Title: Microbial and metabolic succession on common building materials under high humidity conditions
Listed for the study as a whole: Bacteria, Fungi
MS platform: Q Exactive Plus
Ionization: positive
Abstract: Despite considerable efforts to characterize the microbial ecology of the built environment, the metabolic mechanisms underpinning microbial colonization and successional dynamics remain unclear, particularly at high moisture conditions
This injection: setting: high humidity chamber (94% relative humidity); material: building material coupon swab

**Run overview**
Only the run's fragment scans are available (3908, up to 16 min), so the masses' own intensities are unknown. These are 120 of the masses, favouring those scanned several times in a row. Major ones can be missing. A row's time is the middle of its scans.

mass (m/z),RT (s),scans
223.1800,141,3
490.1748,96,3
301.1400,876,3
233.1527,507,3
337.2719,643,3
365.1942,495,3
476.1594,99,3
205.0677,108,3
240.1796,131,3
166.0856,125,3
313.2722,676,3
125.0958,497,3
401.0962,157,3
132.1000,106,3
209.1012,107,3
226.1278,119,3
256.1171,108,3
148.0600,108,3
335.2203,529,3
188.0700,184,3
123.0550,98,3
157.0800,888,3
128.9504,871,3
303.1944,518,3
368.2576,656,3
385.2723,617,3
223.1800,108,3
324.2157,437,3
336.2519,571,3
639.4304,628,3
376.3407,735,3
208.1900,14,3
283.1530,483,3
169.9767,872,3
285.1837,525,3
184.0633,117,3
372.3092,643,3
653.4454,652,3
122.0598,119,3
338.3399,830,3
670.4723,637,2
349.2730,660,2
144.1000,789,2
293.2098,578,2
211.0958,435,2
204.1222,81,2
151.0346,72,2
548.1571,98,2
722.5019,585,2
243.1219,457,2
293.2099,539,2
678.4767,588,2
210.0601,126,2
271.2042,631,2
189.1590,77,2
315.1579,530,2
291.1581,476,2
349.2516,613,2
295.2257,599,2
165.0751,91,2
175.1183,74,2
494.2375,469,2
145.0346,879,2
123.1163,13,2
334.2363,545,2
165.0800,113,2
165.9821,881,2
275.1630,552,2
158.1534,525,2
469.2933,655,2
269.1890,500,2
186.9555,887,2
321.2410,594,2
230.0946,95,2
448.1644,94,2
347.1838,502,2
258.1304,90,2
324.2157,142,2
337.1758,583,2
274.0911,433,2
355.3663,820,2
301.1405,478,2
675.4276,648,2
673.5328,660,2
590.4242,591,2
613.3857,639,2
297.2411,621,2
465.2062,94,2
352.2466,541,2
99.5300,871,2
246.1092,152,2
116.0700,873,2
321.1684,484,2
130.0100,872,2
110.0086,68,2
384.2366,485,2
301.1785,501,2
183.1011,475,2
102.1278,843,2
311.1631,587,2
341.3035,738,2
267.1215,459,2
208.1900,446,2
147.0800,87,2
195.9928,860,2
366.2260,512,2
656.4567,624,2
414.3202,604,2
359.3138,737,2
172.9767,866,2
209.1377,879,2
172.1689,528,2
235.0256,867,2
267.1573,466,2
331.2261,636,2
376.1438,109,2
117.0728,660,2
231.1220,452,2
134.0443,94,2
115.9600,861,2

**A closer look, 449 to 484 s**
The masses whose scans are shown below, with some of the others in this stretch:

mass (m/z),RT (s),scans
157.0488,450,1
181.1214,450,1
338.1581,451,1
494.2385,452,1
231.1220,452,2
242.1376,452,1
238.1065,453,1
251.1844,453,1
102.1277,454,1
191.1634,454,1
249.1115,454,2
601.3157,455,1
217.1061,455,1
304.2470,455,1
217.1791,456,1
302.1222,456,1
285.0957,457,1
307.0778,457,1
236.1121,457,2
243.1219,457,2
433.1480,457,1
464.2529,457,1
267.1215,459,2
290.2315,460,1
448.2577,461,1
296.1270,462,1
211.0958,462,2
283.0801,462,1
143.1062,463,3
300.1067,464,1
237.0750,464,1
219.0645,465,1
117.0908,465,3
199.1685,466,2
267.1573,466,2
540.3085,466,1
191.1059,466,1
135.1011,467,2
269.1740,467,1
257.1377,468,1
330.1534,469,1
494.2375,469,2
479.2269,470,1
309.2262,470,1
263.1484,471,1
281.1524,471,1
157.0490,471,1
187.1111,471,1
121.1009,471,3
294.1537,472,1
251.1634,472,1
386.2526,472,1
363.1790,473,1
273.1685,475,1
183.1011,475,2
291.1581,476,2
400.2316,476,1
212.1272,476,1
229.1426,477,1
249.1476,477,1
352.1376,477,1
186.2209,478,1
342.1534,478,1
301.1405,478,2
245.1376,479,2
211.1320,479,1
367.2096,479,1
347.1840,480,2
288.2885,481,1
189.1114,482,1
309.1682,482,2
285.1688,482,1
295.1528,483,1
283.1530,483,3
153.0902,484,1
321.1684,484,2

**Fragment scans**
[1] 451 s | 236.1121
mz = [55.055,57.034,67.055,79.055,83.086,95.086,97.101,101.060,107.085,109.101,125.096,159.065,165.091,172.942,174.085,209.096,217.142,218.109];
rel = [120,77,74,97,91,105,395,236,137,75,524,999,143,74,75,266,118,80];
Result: Ion formula probably C9H18NO6+.
Peak formulas, by exact mass: m/z 159.065 C7H11O4+ loss of C2H7NO2; m/z 125.096 C8H13O+ loss of CH5NO5; m/z 109.101 C8H13+ loss of CH5NO6; m/z 107.085 C8H11+; m/z 101.060 C5H9O2+ loss of C4H9NO4; m/z 97.101 C7H13+ loss of C2H5NO6; m/z 95.086 C7H11+ loss of C2H7NO6; m/z 83.086 C6H11+ loss of C3H7NO6; m/z 79.055 C6H7+; m/z 67.055 C5H7+ loss of C4H11NO6; m/z 57.034 C3H5O+ loss of C6H13NO5; m/z 55.055 C4H7+ loss of C5H11NO6

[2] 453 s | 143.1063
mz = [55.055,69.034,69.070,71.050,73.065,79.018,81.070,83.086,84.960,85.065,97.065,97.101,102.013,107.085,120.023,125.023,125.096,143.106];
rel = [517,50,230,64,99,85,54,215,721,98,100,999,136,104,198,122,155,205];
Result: Likely formula C8H14O2 ([M+H]+, ion C8H15O2+).
Peak formulas, by exact mass: m/z 143.106 C8H15O2+ precursor; m/z 125.096 C8H13O+ loss of H2O; m/z 107.085 C8H11+ loss of 2 H2O; m/z 97.101 C7H13+ loss of CH2O2; m/z 97.065 C6H9O+ loss of C2H6O; m/z 85.065 C5H9O+ loss of C3H6O; m/z 83.086 C6H11+ loss of C2H4O2; m/z 81.070 C6H9+ loss of C2H6O2; m/z 73.065 C4H9O+ loss of C4H6O; m/z 71.050 C4H7O+ loss of C4H8O; m/z 69.070 C5H9+ loss of C3H6O2; m/z 69.034 C4H5O+ loss of C4H10O; m/z 55.055 C4H7+ loss of C4H8O2

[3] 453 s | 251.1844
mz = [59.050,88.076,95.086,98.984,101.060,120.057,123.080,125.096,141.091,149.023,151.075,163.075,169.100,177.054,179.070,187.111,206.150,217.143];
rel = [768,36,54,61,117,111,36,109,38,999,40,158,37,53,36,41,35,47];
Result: Ion formula probably C12H27O5+. A better scan would help confirm this. Much of the strong signal is not assigned to this ion.

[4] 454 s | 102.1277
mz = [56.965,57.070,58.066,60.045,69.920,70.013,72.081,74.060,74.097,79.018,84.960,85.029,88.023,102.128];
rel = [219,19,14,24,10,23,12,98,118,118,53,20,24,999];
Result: Ion formula probably C6H16N+.

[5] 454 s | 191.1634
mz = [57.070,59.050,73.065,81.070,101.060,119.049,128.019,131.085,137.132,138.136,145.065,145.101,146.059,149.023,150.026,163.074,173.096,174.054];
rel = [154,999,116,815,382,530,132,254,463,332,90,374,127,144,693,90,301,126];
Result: Likely formula C10H22O3 ([M+H]+, ion C10H23O3+).

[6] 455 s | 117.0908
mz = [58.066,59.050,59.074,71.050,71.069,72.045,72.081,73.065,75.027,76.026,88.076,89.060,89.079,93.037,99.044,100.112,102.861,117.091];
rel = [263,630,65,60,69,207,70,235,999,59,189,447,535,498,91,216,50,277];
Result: Composition C6H13O2+; not identified further. Much of the strong signal is not assigned to this ion.

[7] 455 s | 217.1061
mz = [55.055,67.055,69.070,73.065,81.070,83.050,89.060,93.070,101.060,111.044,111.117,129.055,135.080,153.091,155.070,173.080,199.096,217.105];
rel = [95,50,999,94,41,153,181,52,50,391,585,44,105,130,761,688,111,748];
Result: Neutral losses: H2O to 199.096, CH2O2 + H2O to 153.091. Ranked ion formulas (unconfirmed): C10H17O5+ 0.86; C9H14N4NaO+ 0.13. Assuming C10H17O5+: assigned ions: 199.096 C10H15O4+, 173.080 C8H13O4+, 155.070 C8H11O3+, 153.091 C9H13O2+, 135.080 C9H11O+, 129.055 C6H9O3+, 111.117 C8H15+, 111.044 C6H7O2+, 101.060 C5H9O2+, 93.070 C7H9+, 89.060 C4H9O2+, 83.050 C5H7O+, 81.070 C6H9+, 73.065 C4H9O+, 69.070 C5H9+, 67.055 C5H7+, 55.055 C4H7+. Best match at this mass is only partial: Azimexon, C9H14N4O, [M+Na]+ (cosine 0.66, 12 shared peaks).

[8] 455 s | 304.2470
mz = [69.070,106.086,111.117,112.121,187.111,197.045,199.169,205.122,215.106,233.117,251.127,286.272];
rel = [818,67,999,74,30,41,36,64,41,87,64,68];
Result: Likely 2,2,4-Trimethyl-1,3-pentadienol diisobutyrate, CC(C)C(=O)OCC(C)(C)C(OC(=O)C(C)C)C(C)C (C16H30O4, [M+NH4]+).
Peak formulas, by exact mass: m/z 111.117 C8H15+ loss of C8H19NO4; m/z 69.070 C5H9+
Chance of each structure for C16H30O4 [M+NH4]+: 2,2,4-Trimethyl-1,3-pentadienol diisobutyrate, CC(C)C(=O)OCC(C)(C)C(OC(=O)C(C)C)C(C)C (72%); not listed (28%)

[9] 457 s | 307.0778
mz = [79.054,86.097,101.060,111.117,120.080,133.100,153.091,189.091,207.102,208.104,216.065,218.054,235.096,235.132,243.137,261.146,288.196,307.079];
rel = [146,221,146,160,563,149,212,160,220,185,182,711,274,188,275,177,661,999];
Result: Low-mass fragments fit 101.060 C5H9O2+, 86.097 C5H12N+, 79.054 C6H7+. No confident formula. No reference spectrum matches.

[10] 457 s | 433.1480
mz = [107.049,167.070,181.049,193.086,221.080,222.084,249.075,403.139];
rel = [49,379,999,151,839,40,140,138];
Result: Ion formula probably C22H25O9+.
Peak formulas, by exact mass: m/z 403.139 C21H23O8+ loss of CH2O; m/z 249.075 C13H13O5+ loss of C9H12O4; m/z 221.080 C12H13O4+; m/z 193.086 C11H13O3+; m/z 181.049 C9H9O4+; m/z 167.070 C9H11O3+; m/z 107.049 C7H7O+

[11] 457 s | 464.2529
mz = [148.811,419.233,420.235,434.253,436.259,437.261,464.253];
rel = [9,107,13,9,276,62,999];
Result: Likely formula C27H33N3O4 ([M+H]+, ion C27H34N3O4+).
Peak formulas, by exact mass: m/z 464.253 C27H34N3O4+ precursor; m/z 436.259 C26H34N3O3+ loss of CO; m/z 419.233 C26H31N2O3+ loss of CH3NO
Chance of each structure for C27H33N3O4 [M+H]+: Marcfortine B, CC1(C)C=COc2c(ccc3c2NC(=O)C32CC34CN5CCCCC5(CC3C2(C)C)C(=O)N4)O1 (12%); Paraherquamide b, CN1C(=O)C23CCCN2CC12CC1(C(=O)Nc4c1ccc1c4OC=CC(C)(C)O1)C(C)(C)C2C3 (6%); CC1(C)C=COc2c(ccc3c2NC(=O)C32C(C)(C)CC3CC45CCCCN4CC32NC5=O)O1 (3%); not listed (79%)

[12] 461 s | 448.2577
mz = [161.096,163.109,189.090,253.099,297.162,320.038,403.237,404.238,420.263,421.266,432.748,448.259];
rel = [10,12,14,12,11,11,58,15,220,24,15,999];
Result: Ion formula probably C27H34N3O3+.
Peak formulas, by exact mass: m/z 448.259 C27H34N3O3+ precursor; m/z 420.263 C26H34N3O2+ loss of CO; m/z 403.237 C26H31N2O2+ loss of CH3NO; m/z 297.162 C23H21+ loss of C4H13N3O3; m/z 189.090 C12H13O2+; m/z 161.096 C11H13O+
Chance of each structure for C27H33N3O3 [M+H]+: Marcfortine C, CC1(C)C=Cc2c(ccc3c2NC(=O)C32CC34CN5CCCCC5(CC3C2(C)C)C(=O)N4)O1 (34%); Peniciherquamide C, CC1CCN2CC34Cc5c([nH]c6c7c(ccc56)OC(C)(C)CC7=O)C(C)(C)C3CC12C(=O)N4 (4%); not listed (62%)

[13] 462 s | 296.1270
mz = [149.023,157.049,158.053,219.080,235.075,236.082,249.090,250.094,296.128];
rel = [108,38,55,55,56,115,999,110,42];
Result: Ion formula probably C18H18NO3+.
Peak formulas, by exact mass: m/z 296.128 C18H18NO3+ precursor; m/z 249.090 C17H13O2+ loss of CH5NO; m/z 236.082 C16H12O2+•; m/z 235.075 C16H11O2+ loss of C2H7NO; m/z 219.080 C16H11O+ loss of C2H7NO2; m/z 149.023 C8H5O3+ loss of C10H13N

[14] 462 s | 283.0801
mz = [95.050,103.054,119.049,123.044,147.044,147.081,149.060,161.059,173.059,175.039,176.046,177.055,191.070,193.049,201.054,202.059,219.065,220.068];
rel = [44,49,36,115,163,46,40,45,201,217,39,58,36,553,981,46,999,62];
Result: Likely formula C13H14O7 ([M+H]+, ion C13H15O7+).
Peak formulas, by exact mass: m/z 219.065 C12H11O4+ loss of CH2O2 + H2O; m/z 201.054 C12H9O3+; m/z 193.049 C10H9O4+ loss of C3H6O3; m/z 177.055 C10H9O3+ loss of C3H6O4; m/z 175.039 C10H7O3+ loss of C3H8O4; m/z 173.059 C11H9O2+ loss of C2H6O5; m/z 161.059 C10H9O2+ loss of C3H6O5; m/z 147.081 C10H11O+ loss of C3H4O6; m/z 147.044 C9H7O2+ loss of C4H8O5; m/z 123.044 C7H7O2+ loss of C6H8O5; m/z 103.054 C8H7+ loss of C5H8O7; m/z 95.050 C6H7O+ loss of C7H8O6

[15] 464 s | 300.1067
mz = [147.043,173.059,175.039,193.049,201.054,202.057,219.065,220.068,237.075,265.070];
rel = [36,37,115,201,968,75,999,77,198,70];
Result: Comes out with scan 14, and together they fit one molecule, C13H14O7, as [M+H]+ there and [M+NH4]+ here. That would make the ion C13H18NO7+.
Peak formulas, by exact mass: m/z 265.070 C13H13O6+ loss of H2O + NH3; m/z 237.075 C12H13O5+ loss of CH5NO2; m/z 219.065 C12H11O4+; m/z 201.054 C12H9O3+; m/z 193.049 C10H9O4+ loss of C3H9NO3; m/z 175.039 C10H7O3+

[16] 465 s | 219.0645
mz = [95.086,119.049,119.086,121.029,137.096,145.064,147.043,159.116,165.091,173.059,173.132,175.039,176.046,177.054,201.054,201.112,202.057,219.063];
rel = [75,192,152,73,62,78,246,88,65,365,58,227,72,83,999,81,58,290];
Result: Composition C12H11O4+; not identified further.
Peak formulas, by exact mass: m/z 219.063 C12H11O4+ precursor; m/z 201.054 C12H9O3+ loss of H2O; m/z 177.054 C10H9O3+ loss of C2H2O; m/z 175.039 C10H7O3+ loss of C2H4O; m/z 173.059 C11H9O2+ loss of CH2O2; m/z 147.043 C9H7O2+ loss of C3H4O2; m/z 145.064 C10H9O+ loss of C2H2O3; m/z 121.029 C7H5O2+ loss of C5H6O2; m/z 119.086 C9H11+ loss of C3O4; m/z 119.049 C8H7O+ loss of C4H4O3

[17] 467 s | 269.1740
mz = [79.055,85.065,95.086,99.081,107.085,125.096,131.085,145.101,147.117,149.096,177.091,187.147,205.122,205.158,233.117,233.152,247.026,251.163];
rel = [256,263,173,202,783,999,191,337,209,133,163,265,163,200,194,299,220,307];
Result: Composition C15H25O4+; not identified further.
Peak formulas, by exact mass: m/z 251.163 C15H23O3+ loss of H2O; m/z 205.158 C14H21O+ loss of CH2O2 + H2O; m/z 205.122 C13H17O2+; m/z 187.147 C14H19+; m/z 149.096 C10H13O+ loss of C5H12O3; m/z 147.117 C11H15+ loss of C4H10O4; m/z 145.101 C11H13+; m/z 131.085 C10H11+; m/z 125.096 C8H13O+ loss of C7H12O3; m/z 107.085 C8H11+ loss of C7H14O4; m/z 99.081 C6H11O+ loss of C9H14O3; m/z 95.086 C7H11+ loss of C8H14O4; m/z 85.065 C5H9O+ loss of C10H16O3; m/z 79.055 C6H7+ loss of C9H18O4

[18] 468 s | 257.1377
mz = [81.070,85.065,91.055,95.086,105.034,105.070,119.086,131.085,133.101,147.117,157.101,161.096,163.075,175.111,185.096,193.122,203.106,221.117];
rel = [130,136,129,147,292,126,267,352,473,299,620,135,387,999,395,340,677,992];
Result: Likely formula C13H20O5 ([M+H]+, ion C13H21O5+).
Peak formulas, by exact mass: m/z 221.117 C13H17O3+ loss of 2 H2O; m/z 203.106 C13H15O2+ loss of 3 H2O; m/z 193.122 C12H17O2+ loss of CH2O2 + H2O; m/z 185.096 C13H13O+; m/z 175.111 C12H15O+; m/z 163.075 C10H11O2+; m/z 161.096 C11H13O+; m/z 157.101 C12H13+; m/z 147.117 C11H15+ loss of C2H6O5; m/z 133.101 C10H13+ loss of C3H8O5; m/z 131.085 C10H11+; m/z 119.086 C9H11+ loss of C4H10O5; m/z 105.070 C8H9+ loss of C5H12O5; m/z 105.034 C7H5O+; m/z 95.086 C7H11+ loss of C6H10O5; m/z 91.055 C7H7+ loss of C6H14O5; m/z 85.065 C5H9O+ loss of C8H12O4; m/z 81.070 C6H9+ loss of C7H12O5

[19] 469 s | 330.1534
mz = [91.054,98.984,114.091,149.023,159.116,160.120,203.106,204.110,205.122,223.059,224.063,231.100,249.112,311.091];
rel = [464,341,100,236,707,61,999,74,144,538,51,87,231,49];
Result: Likely formula C15H20O7 ([M+NH4]+, ion C15H24NO7+).
Peak formulas, by exact mass: m/z 249.112 C14H17O4+; m/z 231.100 C14H15O3+; m/z 205.122 C13H17O2+ loss of C2H7NO5; m/z 203.106 C13H15O2+; m/z 159.116 C12H15+ loss of C3H9NO7; m/z 149.023 C8H5O3+; m/z 91.054 C7H7+
Chance of each structure for C15H20O7 [M+NH4]+: Neomajucin, CC1CCC2(O)C13CC(OC(=O)C3O)C1(O)C(=O)OCC12C (18%); Deoxyanisatin, CC1CC(O)C2(O)C13CC(=O)OC(C3)C(C)(O)C21COC1=O (3%); not listed (79%)

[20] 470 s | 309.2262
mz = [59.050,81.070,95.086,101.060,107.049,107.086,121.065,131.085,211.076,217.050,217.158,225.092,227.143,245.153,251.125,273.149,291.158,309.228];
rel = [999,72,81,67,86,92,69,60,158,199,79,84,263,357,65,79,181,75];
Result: Composition C15H33O6+; not identified further. A better scan would help confirm this.

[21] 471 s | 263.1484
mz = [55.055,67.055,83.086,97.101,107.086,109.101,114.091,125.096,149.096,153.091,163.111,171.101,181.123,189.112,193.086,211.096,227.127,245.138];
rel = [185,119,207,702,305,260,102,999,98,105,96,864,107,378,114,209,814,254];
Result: Probably MG 9:1;O2, C12H22O6, as [M+H]+.
Peak formulas, by exact mass: m/z 245.138 C12H21O5+ loss of H2O; m/z 227.127 C12H19O4+ loss of 2 H2O; m/z 211.096 C11H15O4+; m/z 193.086 C11H13O3+; m/z 189.112 C9H17O4+ loss of C3H6O2; m/z 181.123 C11H17O2+; m/z 171.101 C9H15O3+ loss of C3H8O3; m/z 163.111 C11H15O+; m/z 153.091 C9H13O2+; m/z 149.096 C10H13O+; m/z 125.096 C8H13O+ loss of C4H10O5; m/z 109.101 C8H13+ loss of C4H10O6; m/z 107.086 C8H11+; m/z 97.101 C7H13+ loss of C5H10O6; m/z 83.086 C6H11+ loss of C6H12O6; m/z 67.055 C5H7+ loss of C7H16O6; m/z 55.055 C4H7+

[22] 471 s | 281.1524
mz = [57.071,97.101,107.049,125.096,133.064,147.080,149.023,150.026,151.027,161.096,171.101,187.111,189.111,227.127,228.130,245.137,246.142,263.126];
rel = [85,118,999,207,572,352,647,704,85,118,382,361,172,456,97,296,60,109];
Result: Ion formula probably C19H21O2+. This spectrum alone may not be enough to confirm it. Much of the strong signal is not assigned to this ion.

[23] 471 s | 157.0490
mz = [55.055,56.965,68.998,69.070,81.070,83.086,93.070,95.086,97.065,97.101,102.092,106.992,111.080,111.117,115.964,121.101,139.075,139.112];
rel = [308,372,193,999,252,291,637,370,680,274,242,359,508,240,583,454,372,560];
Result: Ion formula probably C7H9O4+. A better scan would help confirm this. Much of the strong signal is not assigned to this ion.

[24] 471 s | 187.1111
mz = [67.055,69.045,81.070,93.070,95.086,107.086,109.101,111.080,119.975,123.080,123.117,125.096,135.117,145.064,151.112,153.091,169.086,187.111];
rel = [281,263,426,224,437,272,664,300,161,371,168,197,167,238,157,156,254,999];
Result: Ion formula probably C13H15O+. A better scan would help confirm this.
Peak formulas, by exact mass: m/z 187.111 C13H15O+ precursor; m/z 145.064 C10H9O+ loss of C3H6; m/z 123.080 C8H11O+ loss of C5H4; m/z 111.080 C7H11O+ loss of C6H4; m/z 107.086 C8H11+ loss of C5H4O; m/z 95.086 C7H11+ loss of C6H4O; m/z 93.070 C7H9+ loss of C6H6O; m/z 81.070 C6H9+ loss of C7H6O; m/z 67.055 C5H7+ loss of C8H8O

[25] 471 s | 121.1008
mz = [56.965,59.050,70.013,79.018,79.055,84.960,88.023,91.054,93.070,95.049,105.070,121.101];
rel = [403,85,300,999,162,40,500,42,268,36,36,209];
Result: Composition C9H13+; not identified further. A better scan would help confirm this. Much of the strong signal is not assigned to this ion.

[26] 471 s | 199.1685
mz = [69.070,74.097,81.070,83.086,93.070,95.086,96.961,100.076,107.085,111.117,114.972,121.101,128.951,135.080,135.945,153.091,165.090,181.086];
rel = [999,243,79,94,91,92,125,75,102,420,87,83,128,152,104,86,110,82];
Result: Likely formula C12H22O2 ([M+H]+, ion C12H23O2+).
Peak formulas, by exact mass: m/z 121.101 C9H13+; m/z 111.117 C8H15+ loss of C4H8O2; m/z 107.085 C8H11+; m/z 95.086 C7H11+ loss of C5H12O2; m/z 93.070 C7H9+; m/z 83.086 C6H11+ loss of C6H12O2; m/z 81.070 C6H9+ loss of C6H14O2; m/z 69.070 C5H9+ loss of C7H14O2

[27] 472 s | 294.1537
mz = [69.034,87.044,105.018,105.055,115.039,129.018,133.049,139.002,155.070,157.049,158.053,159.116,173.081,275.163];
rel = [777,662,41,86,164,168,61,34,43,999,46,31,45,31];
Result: Likely formula C12H20O7 ([M+NH4]+, ion C12H24NO7+).
Peak formulas, by exact mass: m/z 173.081 C8H13O4+ loss of C4H11NO3; m/z 157.049 C7H9O4+; m/z 155.070 C8H11O3+; m/z 133.049 C5H9O4+ loss of C7H15NO3; m/z 129.018 C5H5O4+; m/z 115.039 C5H7O3+ loss of C7H17NO4; m/z 105.055 C4H9O3+ loss of C8H15NO4; m/z 105.018 C3H5O4+ loss of C9H19NO3; m/z 87.044 C4H7O2+; m/z 69.034 C4H5O+
Chance of each structure for C12H20O7 [M+NH4]+: 3R-[3R-(3R-Hydroxybutyryloxy)-butyryloxy)buteric acid, CC(O)CC(=O)OC(C)CC(=O)OC(C)CC(=O)O (36%); 2-[3-(4-hydroxybutanoyloxy)butanoyloxy]butanoic acid, CCC(OC(=O)CC(C)OC(=O)CCCO)C(=O)O (11%); CCOC(=O)COC(=O)CC(C)OC(=O)CC(C)O (4%); not listed (49%)

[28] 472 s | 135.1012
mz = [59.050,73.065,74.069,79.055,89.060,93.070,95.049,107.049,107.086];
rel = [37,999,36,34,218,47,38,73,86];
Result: [M+H]+ of C6H14O3; a weak lead is 2-(2-Ethoxyethoxy)ethanol, CCOCCOCCO or something close to it. Likely class: Organooxygen compounds.
Peak formulas, by exact mass: m/z 89.060 C4H9O2+ loss of C2H6O; m/z 73.065 C4H9O+ loss of C2H6O2
Chance of each structure for C6H14O3 [M+H]+: 2-(2-Ethoxyethoxy)ethanol, CCOCCOCCO (47%); not listed (53%)

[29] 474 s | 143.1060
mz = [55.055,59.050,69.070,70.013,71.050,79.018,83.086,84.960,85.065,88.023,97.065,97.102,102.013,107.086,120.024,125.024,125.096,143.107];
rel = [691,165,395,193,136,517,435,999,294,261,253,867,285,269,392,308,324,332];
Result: Likely formula C8H14O2 ([M+H]+, ion C8H15O2+).
Peak formulas, by exact mass: m/z 143.107 C8H15O2+ precursor; m/z 125.096 C8H13O+ loss of H2O; m/z 107.086 C8H11+ loss of 2 H2O; m/z 97.102 C7H13+ loss of CH2O2; m/z 97.065 C6H9O+ loss of C2H6O; m/z 85.065 C5H9O+ loss of C3H6O; m/z 83.086 C6H11+ loss of C2H4O2; m/z 71.050 C4H7O+ loss of C4H8O; m/z 69.070 C5H9+ loss of C3H6O2; m/z 59.050 C3H7O+ loss of C5H8O; m/z 55.055 C4H7+ loss of C4H8O2

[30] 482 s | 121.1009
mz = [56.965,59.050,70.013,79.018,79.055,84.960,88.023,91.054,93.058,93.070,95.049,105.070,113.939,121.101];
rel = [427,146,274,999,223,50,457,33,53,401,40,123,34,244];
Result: Composition C9H13+; not identified further. A better scan would help confirm this. Much of the strong signal is not assigned to this ion.

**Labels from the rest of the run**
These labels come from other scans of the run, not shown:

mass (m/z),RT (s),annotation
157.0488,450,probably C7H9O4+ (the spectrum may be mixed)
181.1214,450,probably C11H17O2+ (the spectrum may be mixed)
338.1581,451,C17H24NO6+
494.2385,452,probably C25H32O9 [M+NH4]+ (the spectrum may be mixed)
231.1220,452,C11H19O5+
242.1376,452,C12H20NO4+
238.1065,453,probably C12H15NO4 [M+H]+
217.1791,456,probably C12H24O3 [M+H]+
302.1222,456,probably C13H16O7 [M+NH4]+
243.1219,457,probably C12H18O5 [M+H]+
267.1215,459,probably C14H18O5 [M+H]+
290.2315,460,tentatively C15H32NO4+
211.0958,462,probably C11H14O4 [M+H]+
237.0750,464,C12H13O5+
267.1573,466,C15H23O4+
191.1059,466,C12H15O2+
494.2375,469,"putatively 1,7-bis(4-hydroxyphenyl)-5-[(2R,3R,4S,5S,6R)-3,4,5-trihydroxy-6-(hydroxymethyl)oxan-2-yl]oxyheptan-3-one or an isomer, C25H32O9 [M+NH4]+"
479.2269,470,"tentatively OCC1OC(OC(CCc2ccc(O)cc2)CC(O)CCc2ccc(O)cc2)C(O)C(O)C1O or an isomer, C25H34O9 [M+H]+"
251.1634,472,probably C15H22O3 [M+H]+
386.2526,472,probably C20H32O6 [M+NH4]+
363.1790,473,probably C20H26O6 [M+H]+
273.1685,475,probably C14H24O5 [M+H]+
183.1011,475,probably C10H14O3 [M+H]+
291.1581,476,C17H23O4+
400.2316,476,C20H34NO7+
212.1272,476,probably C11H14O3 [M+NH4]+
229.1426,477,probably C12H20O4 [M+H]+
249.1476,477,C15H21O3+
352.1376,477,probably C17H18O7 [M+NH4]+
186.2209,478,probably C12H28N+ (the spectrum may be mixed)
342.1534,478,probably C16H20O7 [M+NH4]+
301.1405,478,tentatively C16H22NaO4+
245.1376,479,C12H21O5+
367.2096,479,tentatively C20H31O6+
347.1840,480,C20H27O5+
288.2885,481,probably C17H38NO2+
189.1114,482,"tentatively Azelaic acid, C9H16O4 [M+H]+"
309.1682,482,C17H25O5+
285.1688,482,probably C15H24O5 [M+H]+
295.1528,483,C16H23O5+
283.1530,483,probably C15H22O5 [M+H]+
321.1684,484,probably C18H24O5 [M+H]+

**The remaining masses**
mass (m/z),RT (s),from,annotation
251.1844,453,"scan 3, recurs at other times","tentatively C12H27O5+ (the spectrum may be mixed) (perhaps background, or a peak's tail)"
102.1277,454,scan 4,tentatively C6H16N+
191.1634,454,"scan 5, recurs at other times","probably C10H22O3 [M+H]+ (perhaps background, or a peak's tail)"
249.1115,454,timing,probably [M+H-H2O]+ of the molecule that gives 267.1215 (C14H18O5)
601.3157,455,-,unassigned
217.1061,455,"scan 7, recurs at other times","unassigned (perhaps background, or a peak's tail)"
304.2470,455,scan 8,"likely 2,2,4-Trimethyl-1,3-pentadienol diisobutyrate, C16H30O4 [M+NH4]+, usually a lab contaminant"
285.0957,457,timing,probably [M+H]+ of the molecule that gives 302.1222 (C13H16O7)
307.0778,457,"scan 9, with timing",probably [M+Na]+ of the molecule that gives 302.1222 (C13H16O7)
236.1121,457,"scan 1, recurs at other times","tentatively C9H18NO6+ (perhaps background, or a peak's tail)"
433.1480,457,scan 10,tentatively C22H25O9+
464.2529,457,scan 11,probably C27H33N3O4 [M+H]+
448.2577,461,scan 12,tentatively C27H34N3O3+
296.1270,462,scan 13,tentatively C18H18NO3+
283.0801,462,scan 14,probably C13H14O7 [M+H]+
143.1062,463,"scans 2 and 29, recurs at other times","probably C8H14O2 [M+H]+ (perhaps background, or a peak's tail)"
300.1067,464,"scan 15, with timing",probably [M+NH4]+ of the molecule that gives 283.0801 (C13H14O7)
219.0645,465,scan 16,C12H11O4+
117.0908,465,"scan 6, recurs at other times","probably C6H13O2+ (the spectrum may be mixed) (perhaps background, or a peak's tail)"
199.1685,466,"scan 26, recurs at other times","probably C12H22O2 [M+H]+ (perhaps background, or a peak's tail)"
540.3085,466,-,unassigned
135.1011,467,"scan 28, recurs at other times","tentatively 2-(2-Ethoxyethoxy)ethanol or an isomer, C6H14O3 [M+H]+, usually a lab contaminant (perhaps background, or a peak's tail)"
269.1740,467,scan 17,C15H25O4+
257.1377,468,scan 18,probably C13H20O5 [M+H]+
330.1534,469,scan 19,probably C15H20O7 [M+NH4]+
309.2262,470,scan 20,probably C15H33O6+
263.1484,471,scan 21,"likely MG 9:1;O2, C12H22O6 [M+H]+"
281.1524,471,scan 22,tentatively C19H21O2+ (the spectrum may be mixed)
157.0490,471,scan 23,tentatively C7H9O4+ (the spectrum may be mixed)
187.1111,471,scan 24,tentatively C13H15O+
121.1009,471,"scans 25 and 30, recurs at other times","probably C9H13+ (the spectrum may be mixed) (perhaps background, or a peak's tail)"
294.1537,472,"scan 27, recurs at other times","probably C12H20O7 [M+NH4]+ (perhaps background, or a peak's tail)"
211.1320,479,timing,probably [M+H-H2O]+ of the molecule that gives 229.1426 (C12H20O4)
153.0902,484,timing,probably [M+H-2H2O]+ of the molecule that gives 189.1114 (tentatively Azelaic acid)

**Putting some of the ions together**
- At 456 s, 3 masses probably come from one molecule, C13H16O7: 302.1222 [M+NH4]+, 285.0957 [M+H]+ and 307.0778 [M+Na]+.
- At 459 s, 2 masses probably come from one molecule, C14H18O5: 267.1215 [M+H]+ and 249.1115 [M+H-H2O]+.
- At 462 s, 2 masses probably come from one molecule, C13H14O7: 283.0801 [M+H]+ and 300.1067 [M+NH4]+.
- At 477 s, 2 masses probably come from one molecule, C12H20O4: 229.1426 [M+H]+ and 211.1320 [M+H-H2O]+.
- At 482 s, 2 masses probably come from one molecule, tentatively Azelaic acid (C9H16O4): 189.1114 [M+H]+ and 153.0902 [M+H-2H2O]+.